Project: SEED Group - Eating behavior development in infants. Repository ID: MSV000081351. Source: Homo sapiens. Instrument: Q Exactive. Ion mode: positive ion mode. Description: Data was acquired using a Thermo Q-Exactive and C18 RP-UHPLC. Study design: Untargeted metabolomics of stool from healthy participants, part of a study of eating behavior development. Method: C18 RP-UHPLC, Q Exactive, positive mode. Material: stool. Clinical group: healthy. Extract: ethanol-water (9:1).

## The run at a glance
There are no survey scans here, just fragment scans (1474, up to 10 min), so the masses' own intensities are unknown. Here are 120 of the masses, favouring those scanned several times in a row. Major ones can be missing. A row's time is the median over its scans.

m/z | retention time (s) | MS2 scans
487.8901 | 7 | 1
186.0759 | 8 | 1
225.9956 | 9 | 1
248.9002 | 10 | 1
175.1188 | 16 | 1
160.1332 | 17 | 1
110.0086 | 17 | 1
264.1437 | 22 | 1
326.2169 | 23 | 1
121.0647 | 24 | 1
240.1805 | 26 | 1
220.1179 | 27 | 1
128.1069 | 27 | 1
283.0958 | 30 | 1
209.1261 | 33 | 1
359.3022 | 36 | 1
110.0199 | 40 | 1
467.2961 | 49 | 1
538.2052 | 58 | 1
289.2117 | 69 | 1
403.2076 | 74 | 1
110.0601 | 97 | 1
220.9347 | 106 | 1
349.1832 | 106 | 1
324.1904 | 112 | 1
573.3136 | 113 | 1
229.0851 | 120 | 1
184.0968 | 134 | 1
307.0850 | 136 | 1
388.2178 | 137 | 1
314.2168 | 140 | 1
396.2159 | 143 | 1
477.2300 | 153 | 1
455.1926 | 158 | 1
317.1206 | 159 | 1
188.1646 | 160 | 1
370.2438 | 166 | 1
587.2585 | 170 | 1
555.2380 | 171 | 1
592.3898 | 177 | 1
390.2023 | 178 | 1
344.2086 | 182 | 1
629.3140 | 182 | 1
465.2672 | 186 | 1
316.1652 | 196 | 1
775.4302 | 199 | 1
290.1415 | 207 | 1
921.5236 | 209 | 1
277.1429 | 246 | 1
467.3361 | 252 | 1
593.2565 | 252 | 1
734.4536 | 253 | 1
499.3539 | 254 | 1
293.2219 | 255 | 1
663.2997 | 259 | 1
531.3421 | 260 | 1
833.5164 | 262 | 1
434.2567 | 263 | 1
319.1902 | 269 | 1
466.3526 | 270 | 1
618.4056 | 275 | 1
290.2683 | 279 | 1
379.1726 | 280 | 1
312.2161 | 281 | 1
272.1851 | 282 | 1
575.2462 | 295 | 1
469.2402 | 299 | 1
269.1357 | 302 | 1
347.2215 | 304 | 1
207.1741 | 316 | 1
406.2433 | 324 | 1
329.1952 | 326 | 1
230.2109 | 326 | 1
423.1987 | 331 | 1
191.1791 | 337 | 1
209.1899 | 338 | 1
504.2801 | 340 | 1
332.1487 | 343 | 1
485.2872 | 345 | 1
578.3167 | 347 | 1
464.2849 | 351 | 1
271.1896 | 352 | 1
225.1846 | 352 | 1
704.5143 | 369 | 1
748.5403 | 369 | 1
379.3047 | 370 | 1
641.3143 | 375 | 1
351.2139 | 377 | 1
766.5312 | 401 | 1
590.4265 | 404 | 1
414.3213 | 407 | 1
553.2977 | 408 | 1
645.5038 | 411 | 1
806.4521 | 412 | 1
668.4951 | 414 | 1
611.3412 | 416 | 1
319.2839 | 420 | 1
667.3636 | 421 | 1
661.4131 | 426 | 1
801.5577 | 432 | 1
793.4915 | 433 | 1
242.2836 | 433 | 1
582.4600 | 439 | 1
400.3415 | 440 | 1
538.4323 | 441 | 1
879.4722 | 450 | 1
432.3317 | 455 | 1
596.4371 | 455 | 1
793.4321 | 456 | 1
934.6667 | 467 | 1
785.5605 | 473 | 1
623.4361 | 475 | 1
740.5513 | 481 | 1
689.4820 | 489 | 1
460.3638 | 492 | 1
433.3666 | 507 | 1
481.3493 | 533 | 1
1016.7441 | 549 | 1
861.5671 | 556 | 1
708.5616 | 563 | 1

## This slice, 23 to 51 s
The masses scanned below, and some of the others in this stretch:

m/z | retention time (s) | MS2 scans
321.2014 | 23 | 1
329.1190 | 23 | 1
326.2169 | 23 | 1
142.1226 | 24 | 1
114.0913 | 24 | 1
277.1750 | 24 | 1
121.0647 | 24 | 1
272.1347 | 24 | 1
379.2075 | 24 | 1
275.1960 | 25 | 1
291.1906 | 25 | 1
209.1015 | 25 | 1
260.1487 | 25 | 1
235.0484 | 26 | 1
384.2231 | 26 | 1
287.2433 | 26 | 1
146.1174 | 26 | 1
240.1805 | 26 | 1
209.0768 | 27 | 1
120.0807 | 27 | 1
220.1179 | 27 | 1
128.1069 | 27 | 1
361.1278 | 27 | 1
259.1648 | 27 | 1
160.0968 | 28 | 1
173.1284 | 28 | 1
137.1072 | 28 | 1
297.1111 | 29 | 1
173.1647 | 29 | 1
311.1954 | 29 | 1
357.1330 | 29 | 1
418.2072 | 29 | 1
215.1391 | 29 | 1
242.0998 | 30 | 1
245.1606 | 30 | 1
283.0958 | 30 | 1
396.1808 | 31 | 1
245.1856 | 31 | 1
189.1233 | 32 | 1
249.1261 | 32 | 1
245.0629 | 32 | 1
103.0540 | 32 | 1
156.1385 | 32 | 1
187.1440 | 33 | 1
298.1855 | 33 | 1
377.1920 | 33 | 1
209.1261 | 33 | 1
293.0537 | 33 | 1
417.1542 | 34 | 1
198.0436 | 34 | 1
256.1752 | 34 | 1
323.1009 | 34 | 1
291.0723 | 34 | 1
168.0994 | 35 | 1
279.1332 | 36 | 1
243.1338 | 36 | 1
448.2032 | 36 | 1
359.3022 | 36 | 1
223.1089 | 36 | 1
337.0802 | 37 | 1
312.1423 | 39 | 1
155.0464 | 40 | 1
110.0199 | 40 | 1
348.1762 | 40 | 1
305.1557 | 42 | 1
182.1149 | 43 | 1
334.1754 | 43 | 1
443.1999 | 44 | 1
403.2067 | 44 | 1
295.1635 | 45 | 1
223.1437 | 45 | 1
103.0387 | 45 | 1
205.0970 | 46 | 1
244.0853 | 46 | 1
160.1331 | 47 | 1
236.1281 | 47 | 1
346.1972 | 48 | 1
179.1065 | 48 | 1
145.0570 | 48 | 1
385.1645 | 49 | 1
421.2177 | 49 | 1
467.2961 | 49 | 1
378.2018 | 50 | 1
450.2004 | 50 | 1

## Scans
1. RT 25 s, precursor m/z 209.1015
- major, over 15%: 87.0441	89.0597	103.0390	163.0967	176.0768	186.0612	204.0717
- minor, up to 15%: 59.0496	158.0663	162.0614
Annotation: The ion is C8H17O6+. Much of the strong signal is not assigned to this ion.

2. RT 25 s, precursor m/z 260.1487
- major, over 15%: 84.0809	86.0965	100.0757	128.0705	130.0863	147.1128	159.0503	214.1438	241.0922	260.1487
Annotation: Tentative composition C12H22NO5+. Likely class: Carboxylic acids and derivatives.
Fragment ions:
- 84.0809: C5H10N+
- 86.0965: C5H12N+
- 100.0757: C5H10NO+
- 128.0705: C6H10NO2+
- 130.0863: C6H12NO2+
- 214.1438: C11H20NO3+ (CH2O2 lost)
- 260.1487: precursor

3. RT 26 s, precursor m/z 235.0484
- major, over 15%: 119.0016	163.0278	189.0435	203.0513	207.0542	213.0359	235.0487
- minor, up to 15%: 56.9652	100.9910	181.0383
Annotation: Likely metal adduct ion. A better scan would help confirm this.

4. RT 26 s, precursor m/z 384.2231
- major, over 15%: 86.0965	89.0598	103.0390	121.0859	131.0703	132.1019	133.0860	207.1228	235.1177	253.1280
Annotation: Candidate ion formulas, none certain: C16H34NO9+, score 0.74. If C16H34NO9+: peaks explained: 253.1280 C10H21O7+, 235.1177 C10H19O6+, 207.1228 C9H19O5+, 131.0703 C6H11O3+, 121.0859 C5H13O3+, 103.0390 C4H7O3+, 89.0598 C4H9O2+. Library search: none.

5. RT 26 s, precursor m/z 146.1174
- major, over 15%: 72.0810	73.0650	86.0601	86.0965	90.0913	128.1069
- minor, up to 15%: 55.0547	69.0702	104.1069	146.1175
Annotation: The ion is C7H16NO2+. Likely class: Carboxylic acids and derivatives.
Fragment ions:
- 55.0547: C4H7+ (C3H9NO2 lost)
- 69.0702: C5H9+ (C2H7NO2 lost)
- 72.0810: C4H10N+ (C3H6O2 lost)
- 73.0650: C4H9O+ (C3H7NO lost)
- 86.0601: C4H8NO+ (C3H8O lost)
- 86.0965: C5H12N+ (C2H4O2 lost)
- 90.0913: C4H12NO+ (C3H4O lost)
- 104.1069: C5H14NO+ (C2H2O lost)
- 128.1069: C7H14NO+ (H2O lost)
- 146.1175: precursor

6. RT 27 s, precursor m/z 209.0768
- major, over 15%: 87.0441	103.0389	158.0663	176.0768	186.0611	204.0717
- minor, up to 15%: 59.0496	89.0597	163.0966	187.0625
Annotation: Low-mass fragments fit 103.0389 C4H7O3+, 89.0597 C4H9O2+, 87.0441 C4H7O2+. No confident formula. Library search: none.

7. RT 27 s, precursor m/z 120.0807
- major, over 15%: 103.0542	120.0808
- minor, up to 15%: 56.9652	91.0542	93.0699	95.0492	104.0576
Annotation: The ion is C8H10N+.
Fragment ions:
- 91.0542: C7H7+ (CH3N lost)
- 93.0699: C7H9+ (HCN lost)
- 103.0542: C8H7+ (NH3 lost)
- 120.0808: precursor

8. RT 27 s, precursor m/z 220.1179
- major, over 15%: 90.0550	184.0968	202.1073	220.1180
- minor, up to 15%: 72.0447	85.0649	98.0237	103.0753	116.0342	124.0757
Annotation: Level 2: pantothenic acid | C9H17NO5 | [M+H]+ | CC(C)(CO)C(O)C(=O)NCCC(=O)O.
Fragment ions:
- 72.0447: C3H6NO+
- 85.0649: C5H9O+
- 90.0550: C3H8NO2+
- 98.0237: C4H4NO2+
- 103.0753: C5H11O2+
- 116.0342: C4H6NO3+
- 124.0757: C7H10NO+
- 184.0968: C9H14NO3+ (2 H2O lost)
- 202.1073: C9H16NO4+ (H2O lost)
- 220.1180: precursor

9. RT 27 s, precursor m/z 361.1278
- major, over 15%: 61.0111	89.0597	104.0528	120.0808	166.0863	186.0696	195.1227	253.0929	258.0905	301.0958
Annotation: Low-mass fragments fit 120.0808 C8H10N+, 89.0597 C4H9O2+. Often a marker: 120.0808 (phenylalanine immonium), 89.0597 (polyethylene glycol unit); isomers are possible. No confident formula. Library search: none.

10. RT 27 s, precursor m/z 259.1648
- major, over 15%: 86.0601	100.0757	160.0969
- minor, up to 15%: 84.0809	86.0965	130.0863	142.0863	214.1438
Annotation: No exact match. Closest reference: H-Leu-Ile-OH, CCC(C)C(NC(=O)C(N)CC(C)C)C(=O)O ([M+H]+ 245.1860), shifted by +13.9793 (+O -H2). Formula C12H22N2O4, [M+H]+. The formula is firmer than the structure.
Fragment ions:
- 84.0809: C5H10N+
- 86.0601: C4H8NO+
- 86.0965: C5H12N+
- 100.0757: C5H10NO+
- 160.0969: C7H14NO3+ (C5H9NO lost)

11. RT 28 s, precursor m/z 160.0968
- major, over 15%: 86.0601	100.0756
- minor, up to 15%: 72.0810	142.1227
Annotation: Ion C7H14NO3+, likely [M+H]+ of C7H13NO3; structure open.
Fragment ions:
- 72.0810: C4H10N+ (C3H4O3 lost)
- 86.0601: C4H8NO+ (C3H6O2 lost)
- 100.0756: C5H10NO+ (C2H4O2 lost)

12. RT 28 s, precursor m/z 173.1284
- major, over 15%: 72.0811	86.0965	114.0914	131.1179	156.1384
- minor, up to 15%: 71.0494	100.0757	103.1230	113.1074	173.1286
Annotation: Level 2: N-(4-acetamidobutyl)acetamide | C8H16N2O2 | [M+H]+ | CC(=O)NCCCCNC(C)=O. Class: Organic acids and derivatives / Carboxylic acids and derivatives.
Fragment ions:
- 71.0494: C4H7O+
- 72.0811: C4H10N+
- 86.0965: C5H12N+ (C3H5NO2 lost)
- 100.0757: C5H10NO+ (C3H7NO lost)
- 103.1230: C5H15N2+ (C3H2O2 lost)
- 113.1074: C6H13N2+ (C2H4O2 lost)
- 114.0914: C6H12NO+ (C2H5NO lost)
- 131.1179: C6H15N2O+ (C2H2O lost)
- 173.1286: precursor

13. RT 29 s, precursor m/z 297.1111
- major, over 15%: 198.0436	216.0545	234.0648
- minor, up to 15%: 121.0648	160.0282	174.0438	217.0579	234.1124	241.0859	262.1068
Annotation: Tentative composition C10H21N2O6S+. Another ion of the same compound would help confirm this.
Fragment ions:
- 121.0648: C8H9O+
- 198.0436: C5H12NO5S+ (C5H9NO lost)
- 216.0545: C5H14NO6S+ (C5H7N lost)
- 241.0859: C7H17N2O5S+ (C3H4O lost)

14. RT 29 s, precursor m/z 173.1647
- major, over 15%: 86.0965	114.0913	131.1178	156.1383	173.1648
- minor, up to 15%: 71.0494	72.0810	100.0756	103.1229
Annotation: Ion C9H21N2O+, likely [M+H]+ of C9H20N2O; structure open.
Fragment ions:
- 71.0494: C4H7O+
- 72.0810: C4H10N+
- 86.0965: C5H12N+ (C4H9NO lost)
- 100.0756: C5H10NO+ (C4H11N lost)
- 103.1229: C5H15N2+ (C4H6O lost)
- 114.0913: C6H12NO+ (C3H9N lost)
- 131.1178: C6H15N2O+ (C3H6 lost)
- 156.1383: C9H18NO+ (NH3 lost)
- 173.1648: precursor
Structure candidates for C9H20N2O [M+H]+, most likely first:
- N-(5-aminopentyl)butanamide, CCCC(=O)NCCCCCN (in silico) (0.10)
- N-(5-aminopentyl)-2-methylpropanamide, CC(C)C(=O)NCCCCCN (0.09)
- none of these (0.81)

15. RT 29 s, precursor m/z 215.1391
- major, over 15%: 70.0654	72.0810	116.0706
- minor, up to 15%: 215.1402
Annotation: Level 2: Valylproline | C10H18N2O3 | [M+H]+ | CC(C)C(N)C(=O)N1CCCC1C(=O)O Stereochemistry is not determined.
Fragment ions:
- 70.0654: C4H8N+ pyrrolinium (proline/pyrrolidine immonium)
- 72.0810: C4H10N+ valine immonium
- 116.0706: C5H10NO2+ (C5H9NO lost)
- 215.1402: precursor

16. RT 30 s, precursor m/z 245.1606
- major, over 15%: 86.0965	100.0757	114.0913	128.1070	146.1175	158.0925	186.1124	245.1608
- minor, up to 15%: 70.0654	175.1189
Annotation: Ion C10H21N4O3+, likely [M+H]+ of C10H20N4O3; structure open. Likely class: Carboxylic acids and derivatives.
Fragment ions:
- 70.0654: C4H8N+
- 86.0965: C5H12N+
- 100.0757: C5H10NO+
- 114.0913: C6H12NO+
- 128.1070: C7H14NO+
- 146.1175: C7H16NO2+ (C3H5N3O lost)
- 158.0925: C6H12N3O2+ (C4H9NO lost)
- 175.1189: C6H15N4O2+ (C4H6O lost)
- 186.1124: C9H16NO3+ (CH5N3 lost)
- 245.1608: precursor
Structure candidates for C10H20N4O3 [M+H]+, most likely first:
- C4:0 N-Acyl Arginine, CCCC(=O)NC(CCCNC(=N)N)C(=O)O (in silico) (0.13)
- none of these (0.87)

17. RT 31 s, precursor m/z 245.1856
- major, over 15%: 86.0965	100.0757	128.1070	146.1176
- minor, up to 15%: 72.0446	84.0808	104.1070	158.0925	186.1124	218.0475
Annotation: The ion is C12H25N2O3+. Likely class: Carboxylic acids and derivatives.
Fragment ions:
- 72.0446: C3H6NO+
- 84.0808: C5H10N+
- 86.0965: C5H12N+
- 100.0757: C5H10NO+
- 104.1070: C5H14NO+
- 128.1070: C7H14NO+
- 146.1176: C7H16NO2+ (C5H9NO lost)
- 186.1124: C9H16NO3+ (C3H9N lost)

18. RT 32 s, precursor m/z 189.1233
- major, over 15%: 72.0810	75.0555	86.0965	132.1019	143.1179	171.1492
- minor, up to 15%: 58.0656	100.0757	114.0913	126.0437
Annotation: Ion C8H17N2O3+, likely [M+H]+ of C8H16N2O3; structure open. Likely class: Carboxylic acids and derivatives.
Fragment ions:
- 58.0656: C3H8N+
- 72.0810: C4H10N+
- 75.0555: C2H7N2O+
- 86.0965: C5H12N+
- 100.0757: C5H10NO+ (C3H7NO2 lost)
- 114.0913: C6H12NO+ (C2H5NO2 lost)
- 132.1019: C6H14NO2+ (C2H3NO lost)
- 143.1179: C7H15N2O+ (CH2O2 lost)
Structure candidates for C8H16N2O3 [M+H]+, most likely first:
- Gly-Ile, CCC(C)C(NC(=O)CN)C(=O)O (0.17)
- Gly-Leu, CC(C)CC(NC(=O)CN)C(=O)O (0.09)
- none of these (0.74)

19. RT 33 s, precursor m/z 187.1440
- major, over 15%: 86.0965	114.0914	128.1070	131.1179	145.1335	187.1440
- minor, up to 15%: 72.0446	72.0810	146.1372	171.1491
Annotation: [M+H]+ of N-(5-acetamidopentyl)acetamide (C9H18N2O2); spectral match. CC(=O)NCCCCCNC(C)=O Regioisomers cannot be ruled out by MS2. (Carboxylic acids and derivatives).
Fragment ions:
- 72.0446: C3H6NO+
- 72.0810: C4H10N+
- 86.0965: C5H12N+
- 114.0914: C6H12NO+ (C3H7NO lost)
- 128.1070: C7H14NO+ (C2H5NO lost)
- 131.1179: C6H15N2O+ (C3H4O lost)
- 145.1335: C7H17N2O+ (C2H2O lost)
- 187.1440: precursor

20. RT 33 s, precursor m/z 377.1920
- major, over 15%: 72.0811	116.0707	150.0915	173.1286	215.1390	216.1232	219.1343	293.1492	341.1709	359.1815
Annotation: Ion C16H29N2O8+, likely [M+H]+ of C16H28N2O8; structure open. Likely class: Carboxylic acids and derivatives.
Fragment ions:
- 72.0811: C4H10N+
- 116.0707: C5H10NO2+
- 150.0915: C9H12NO+
- 173.1286: C8H17N2O2+
- 215.1390: C10H19N2O3+
- 216.1232: C10H18NO4+
- 219.1343: C9H19N2O4+
- 293.1492: C15H21N2O4+
- 341.1709: C16H25N2O6+ (2 H2O lost)
- 359.1815: C16H27N2O7+ (H2O lost)
Structure candidates for C16H28N2O8 [M+H]+, most likely first:
- CC(C)C(NCC(=O)C(O)C(O)C(O)CO)C(=O)N1CCCC1C(=O)O (in silico) (0.09)
- CC(C)C(NCC1(O)OC(CO)C(O)C1O)C(=O)N1CCCC1C(=O)O (in silico) (0.05)
- none of these (0.86)

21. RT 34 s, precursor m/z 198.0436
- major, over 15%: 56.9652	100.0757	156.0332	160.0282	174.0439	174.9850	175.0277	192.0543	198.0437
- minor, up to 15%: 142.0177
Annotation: Mass differences fit C2H2O to 156.0332. Low-mass fragments fit 100.0757 C5H10NO+. No confident formula. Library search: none.

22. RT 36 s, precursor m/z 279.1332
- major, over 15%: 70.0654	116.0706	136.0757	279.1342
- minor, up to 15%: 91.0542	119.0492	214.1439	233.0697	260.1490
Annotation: [M+H]+ of tyrosyl-proline (C14H18N2O4); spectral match. NC(Cc1ccc(O)cc1)C(=O)N1CCCC1C(=O)O.
Fragment ions:
- 70.0654: C4H8N+ pyrrolinium (proline/pyrrolidine immonium)
- 91.0542: C7H7+ benzyl/tropylium
- 116.0706: C5H10NO2+
- 119.0492: C8H7O+
- 136.0757: C8H10NO+ tyrosine immonium
- 279.1342: precursor

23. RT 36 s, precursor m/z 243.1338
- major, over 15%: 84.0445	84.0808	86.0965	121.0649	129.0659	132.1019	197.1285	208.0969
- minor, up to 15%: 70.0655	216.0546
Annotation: The ion is C11H19N2O4+. Likely class: Carboxylic acids and derivatives.
Fragment ions:
- 70.0655: C4H8N+
- 84.0445: C4H6NO+
- 84.0808: C5H10N+
- 86.0965: C5H12N+
- 121.0649: C8H9O+
- 129.0659: C5H9N2O2+
- 132.1019: C6H14NO2+
- 197.1285: C10H17N2O2+ (CH2O2 lost)
- 208.0969: C11H14NO3+ (H2O + NH3 lost)

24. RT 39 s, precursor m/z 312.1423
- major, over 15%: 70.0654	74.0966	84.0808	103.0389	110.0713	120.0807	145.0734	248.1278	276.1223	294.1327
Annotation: Tentative composition C15H22NO6+.
Fragment ions:
- 70.0654: C4H8N+
- 74.0966: C4H12N+
- 84.0808: C5H10N+
- 103.0389: C4H7O3+
- 120.0807: C8H10N+
- 248.1278: C14H18NO3+ (CH2O2 + H2O lost)
- 276.1223: C15H18NO4+ (2 H2O lost)
- 294.1327: C15H20NO5+ (H2O lost)

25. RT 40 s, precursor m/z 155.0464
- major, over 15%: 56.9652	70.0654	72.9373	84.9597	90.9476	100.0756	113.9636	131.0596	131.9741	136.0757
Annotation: No confident formula. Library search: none.

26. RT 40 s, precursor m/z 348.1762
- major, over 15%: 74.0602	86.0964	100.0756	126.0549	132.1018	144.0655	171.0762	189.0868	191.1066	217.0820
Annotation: Ion C14H26N3O7+, likely [M+H]+ of C14H25N3O7; structure open.
Fragment ions:
- 74.0602: C3H8NO+
- 86.0964: C5H12N+
- 100.0756: C5H10NO+
- 126.0549: C6H8NO2+
- 132.1018: C6H14NO2+
- 144.0655: C6H10NO3+
- 171.0762: C7H11N2O3+
- 189.0868: C7H13N2O4+
- 191.1066: C12H15O2+
- 217.0820: C8H13N2O5+
Structure candidates for C14H25N3O7 [M+H]+, most likely first:
- Asp-Thr-Leu, CC(C)CC(NC(=O)C(NC(=O)C(N)CC(=O)O)C(C)O)C(=O)O (0.10)
- Asp-Thr-Ile, CCC(C)C(NC(=O)C(NC(=O)C(N)CC(=O)O)C(C)O)C(=O)O (0.08)
- none of these (0.82)

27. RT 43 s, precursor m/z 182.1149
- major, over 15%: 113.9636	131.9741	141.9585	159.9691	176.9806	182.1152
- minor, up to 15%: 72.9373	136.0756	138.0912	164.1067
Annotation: The ion is C8H17NNaO2+. Another ion of the same compound would help confirm this. Much of the strong signal is not assigned to this ion.

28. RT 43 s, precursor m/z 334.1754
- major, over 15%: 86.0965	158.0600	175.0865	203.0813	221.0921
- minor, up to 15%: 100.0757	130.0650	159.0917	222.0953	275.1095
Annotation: Ion C17H24N3O4+, likely [M+H]+ of C17H23N3O4; structure open.
Fragment ions:
- 86.0965: C5H12N+
- 100.0757: C5H10NO+
- 130.0650: C9H8N+
- 158.0600: C10H8NO+
- 159.0917: C10H11N2+
- 175.0865: C10H11N2O+
- 203.0813: C11H11N2O2+
- 221.0921: C11H13N2O3+
Structure candidates for C17H23N3O4 [M+H]+, most likely first:
- CC(C)CC(N)C(=O)NC(CC1C(=O)Nc2ccccc21)C(=O)O (in silico) (0.11)
- none of these (0.89)

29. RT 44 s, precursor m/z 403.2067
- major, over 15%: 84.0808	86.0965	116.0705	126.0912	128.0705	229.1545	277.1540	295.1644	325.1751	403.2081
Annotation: Candidate ion formulas, none certain: C18H31N2O8+, score 0.75. The first would be C18H30N2O8 as [M+H]+. If C18H31N2O8+: peaks explained: 325.1751 C16H25N2O5+, 295.1644 C15H23N2O4+, 277.1540 C15H21N2O3+, 229.1545 C11H21N2O3+, 128.0705 C6H10NO2+, 126.0912 C7H12NO+, 116.0705 C5H10NO2+, 86.0965 C5H12N+, 84.0808 C5H10N+. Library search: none.

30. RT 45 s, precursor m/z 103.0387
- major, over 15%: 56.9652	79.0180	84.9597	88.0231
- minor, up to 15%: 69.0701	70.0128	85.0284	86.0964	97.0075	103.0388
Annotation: Tentative composition C4H7O3+. Much of the strong signal is not assigned to this ion.

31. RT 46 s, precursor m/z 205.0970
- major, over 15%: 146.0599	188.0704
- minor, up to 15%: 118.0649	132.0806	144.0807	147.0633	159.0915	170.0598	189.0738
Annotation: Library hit: Tryptophan; C11H12N2O2; [M+H]+; NC(Cc1c[nH]c2ccccc12)C(=O)O. Ambiguous: O=C(O)CNCc1c[nH]c2ccccc12 fits too. (Organoheterocyclic compounds / Indoles and derivatives).
Fragment ions:
- 118.0649: C8H8N+ (C3H5NO2 lost)
- 132.0806: C9H10N+ (C2H3NO2 lost)
- 144.0807: C10H10N+ (CH3NO2 lost)
- 146.0599: C9H8NO+ (C2H5NO lost)
- 159.0915: C10H11N2+ (CH2O2 lost)
- 170.0598: C11H8NO+ (H2O + NH3 lost)
- 188.0704: C11H10NO2+ (NH3 lost)

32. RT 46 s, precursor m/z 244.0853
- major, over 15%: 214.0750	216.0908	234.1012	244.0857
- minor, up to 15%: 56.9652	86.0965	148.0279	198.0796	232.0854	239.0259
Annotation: Reads as calcium adduct ion (CaC9H18NO4+).

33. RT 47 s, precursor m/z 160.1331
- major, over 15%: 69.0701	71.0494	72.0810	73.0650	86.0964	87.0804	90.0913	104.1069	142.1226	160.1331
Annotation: The ion is C8H18NO2+.
Fragment ions:
- 69.0701: C5H9+ (C3H9NO2 lost)
- 71.0494: C4H7O+ (C4H11NO lost)
- 72.0810: C4H10N+ (C4H8O2 lost)
- 73.0650: C4H9O+ (C4H9NO lost)
- 86.0964: C5H12N+ (C3H6O2 lost)
- 87.0804: C5H11O+ (C3H7NO lost)
- 90.0913: C4H12NO+ (C4H6O lost)
- 104.1069: C5H14NO+ (C3H4O lost)
- 142.1226: C8H16NO+ (H2O lost)
- 160.1331: precursor

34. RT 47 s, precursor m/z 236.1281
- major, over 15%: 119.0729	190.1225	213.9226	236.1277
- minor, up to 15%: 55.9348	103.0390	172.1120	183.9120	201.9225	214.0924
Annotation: Ion C13H18NO3+, likely [M+H]+ of C13H17NO3; structure open. Likely class: Carboxylic acids and derivatives.
Fragment ions:
- 103.0390: C4H7O3+
- 119.0729: C8H9N+•
- 172.1120: C12H14N+ (CH2O2 + H2O lost)
- 190.1225: C12H16NO+ (CH2O2 lost)
- 236.1277: precursor
Structure candidates for C13H17NO3 [M+H]+, most likely first:
- CC(=O)C(C)NC(Cc1ccccc1)C(=O)O (in silico) (0.11)
- none of these (0.89)

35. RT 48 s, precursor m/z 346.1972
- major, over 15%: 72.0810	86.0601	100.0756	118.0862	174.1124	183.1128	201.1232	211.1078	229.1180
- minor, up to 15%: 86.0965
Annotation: Tentatively Glu-Val-Val, CC(C)C(NC(=O)C(NC(=O)C(N)CCC(=O)O)C(C)C)C(=O)O or a related isomer (C15H27N3O6, [M+H]+). Likely class: Polypeptides.
Fragment ions:
- 72.0810: C4H10N+
- 86.0601: C4H8NO+
- 86.0965: C5H12N+
- 100.0756: C5H10NO+
- 118.0862: C5H12NO2+
- 174.1124: C8H16NO3+
- 183.1128: C9H15N2O2+
- 201.1232: C9H17N2O3+
- 211.1078: C10H15N2O3+
- 229.1180: C10H17N2O4+

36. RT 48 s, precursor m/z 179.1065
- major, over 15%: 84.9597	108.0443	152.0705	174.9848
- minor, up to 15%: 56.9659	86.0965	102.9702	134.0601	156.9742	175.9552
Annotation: Tentative composition C11H15O2+. Much of the strong signal is not assigned to this ion.

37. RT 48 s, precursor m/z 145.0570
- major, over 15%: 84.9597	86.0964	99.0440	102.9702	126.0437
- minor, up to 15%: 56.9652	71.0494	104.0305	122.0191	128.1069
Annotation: Low-mass fragments fit 71.0494 C4H7O+. No confident formula. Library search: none.

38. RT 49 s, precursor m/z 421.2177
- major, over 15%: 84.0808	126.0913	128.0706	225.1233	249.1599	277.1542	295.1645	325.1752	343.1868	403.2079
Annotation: Ion C18H33N2O9+, likely [M+H]+ of C18H32N2O9; structure open.
Fragment ions:
- 84.0808: C5H10N+
- 126.0913: C7H12NO+
- 128.0706: C6H10NO2+
- 225.1233: C11H17N2O3+
- 277.1542: C15H21N2O3+
- 295.1645: C15H23N2O4+
- 325.1752: C16H25N2O5+
- 343.1868: C16H27N2O6+ (C2H6O3 lost)
- 403.2079: C18H31N2O8+ (H2O lost)

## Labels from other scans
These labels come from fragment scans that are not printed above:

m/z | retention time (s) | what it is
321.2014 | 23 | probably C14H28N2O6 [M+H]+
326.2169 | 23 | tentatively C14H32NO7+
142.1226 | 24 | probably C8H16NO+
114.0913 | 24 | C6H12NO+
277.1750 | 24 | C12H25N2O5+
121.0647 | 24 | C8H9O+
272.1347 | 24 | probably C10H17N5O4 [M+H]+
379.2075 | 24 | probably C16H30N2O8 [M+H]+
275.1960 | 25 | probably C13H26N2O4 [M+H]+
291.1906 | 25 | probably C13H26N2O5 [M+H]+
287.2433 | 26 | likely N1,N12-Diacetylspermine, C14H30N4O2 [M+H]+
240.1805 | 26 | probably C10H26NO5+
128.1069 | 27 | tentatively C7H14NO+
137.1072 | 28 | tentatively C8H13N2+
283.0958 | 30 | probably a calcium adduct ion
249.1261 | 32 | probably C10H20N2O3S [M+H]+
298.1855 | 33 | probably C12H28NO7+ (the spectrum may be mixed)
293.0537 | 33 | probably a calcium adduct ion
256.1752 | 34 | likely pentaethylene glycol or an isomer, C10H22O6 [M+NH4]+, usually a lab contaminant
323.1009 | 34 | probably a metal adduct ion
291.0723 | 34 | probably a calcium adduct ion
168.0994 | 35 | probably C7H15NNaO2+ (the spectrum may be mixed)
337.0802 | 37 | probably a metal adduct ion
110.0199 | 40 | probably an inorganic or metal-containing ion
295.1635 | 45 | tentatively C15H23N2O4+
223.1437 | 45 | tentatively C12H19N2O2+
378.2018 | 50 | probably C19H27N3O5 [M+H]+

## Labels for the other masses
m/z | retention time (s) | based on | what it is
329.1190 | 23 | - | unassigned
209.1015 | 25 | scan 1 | probably C8H17O6+ (the spectrum may be mixed)
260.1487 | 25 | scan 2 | tentatively C12H22NO5+
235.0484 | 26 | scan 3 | probably a metal adduct ion
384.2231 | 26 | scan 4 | unassigned
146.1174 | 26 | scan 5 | C7H16NO2+
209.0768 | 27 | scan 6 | unassigned
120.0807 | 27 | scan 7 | C8H10N+
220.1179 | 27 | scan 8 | putatively pantothenic acid, C9H17NO5 [M+H]+
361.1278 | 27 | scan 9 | unassigned
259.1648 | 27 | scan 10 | probably C12H22N2O4 [M+H]+
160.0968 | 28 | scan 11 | probably C7H13NO3 [M+H]+
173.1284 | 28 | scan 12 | putatively N-(4-acetamidobutyl)acetamide, C8H16N2O2 [M+H]+
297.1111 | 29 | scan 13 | tentatively C10H21N2O6S+
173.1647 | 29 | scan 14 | probably C9H20N2O [M+H]+
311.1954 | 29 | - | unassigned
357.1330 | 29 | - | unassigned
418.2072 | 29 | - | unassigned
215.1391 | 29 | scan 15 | putatively Valylproline, C10H18N2O3 [M+H]+
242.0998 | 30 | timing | probably [M+Na]+ of the molecule that gives 220.1179 (putatively pantothenic acid)
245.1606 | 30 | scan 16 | probably C10H20N4O3 [M+H]+
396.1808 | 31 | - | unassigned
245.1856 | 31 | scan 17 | C12H25N2O3+
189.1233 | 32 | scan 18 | probably C8H16N2O3 [M+H]+
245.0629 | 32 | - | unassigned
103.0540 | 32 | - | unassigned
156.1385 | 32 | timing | probably [M+H-NH3]+ of the molecule that gives 173.1647 (C9H20N2O)
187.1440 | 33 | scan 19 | putatively N-(5-acetamidopentyl)acetamide, C9H18N2O2 [M+H]+
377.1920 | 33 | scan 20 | probably C16H28N2O8 [M+H]+
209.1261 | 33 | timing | probably [M+Na]+ of the molecule that gives 187.1440 (putatively N-(5-acetamidopentyl)acetamide)
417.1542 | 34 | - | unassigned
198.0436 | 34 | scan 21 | unassigned
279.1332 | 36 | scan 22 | putatively tyrosyl-proline, C14H18N2O4 [M+H]+
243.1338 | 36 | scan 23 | C11H19N2O4+
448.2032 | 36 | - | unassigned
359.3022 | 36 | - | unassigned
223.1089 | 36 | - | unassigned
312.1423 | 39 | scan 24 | tentatively C15H22NO6+
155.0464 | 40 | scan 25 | unassigned
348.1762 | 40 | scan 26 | probably C14H25N3O7 [M+H]+
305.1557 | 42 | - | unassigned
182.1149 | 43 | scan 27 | probably C8H17NNaO2+ (the spectrum may be mixed)
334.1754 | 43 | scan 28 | probably C17H23N3O4 [M+H]+
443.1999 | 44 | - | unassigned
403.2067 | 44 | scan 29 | unassigned
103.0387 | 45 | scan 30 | tentatively C4H7O3+ (the spectrum may be mixed)
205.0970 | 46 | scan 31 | putatively Tryptophan or an isomer, C11H12N2O2 [M+H]+
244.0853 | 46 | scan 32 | probably a calcium adduct ion
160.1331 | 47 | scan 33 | C8H18NO2+
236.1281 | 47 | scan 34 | probably C13H17NO3 [M+H]+
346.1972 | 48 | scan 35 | tentatively Glu-Val-Val or an isomer, C15H27N3O6 [M+H]+
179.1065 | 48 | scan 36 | tentatively C11H15O2+ (the spectrum may be mixed)
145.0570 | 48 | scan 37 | unassigned
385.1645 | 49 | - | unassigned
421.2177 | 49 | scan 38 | probably C18H32N2O9 [M+H]+
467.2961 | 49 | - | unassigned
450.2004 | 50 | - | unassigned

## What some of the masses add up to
- At 27 s, 2 masses probably come from one molecule, putatively pantothenic acid (C9H17NO5): 220.1179 [M+H]+ and 242.0998 [M+Na]+.
- At 29 s, 2 masses probably come from one molecule, C9H20N2O: 173.1647 [M+H]+ and 156.1385 [M+H-NH3]+.
- At 33 s, 2 masses probably come from one molecule, putatively N-(5-acetamidopentyl)acetamide (C9H18N2O2): 187.1440 [M+H]+ and 209.1261 [M+Na]+.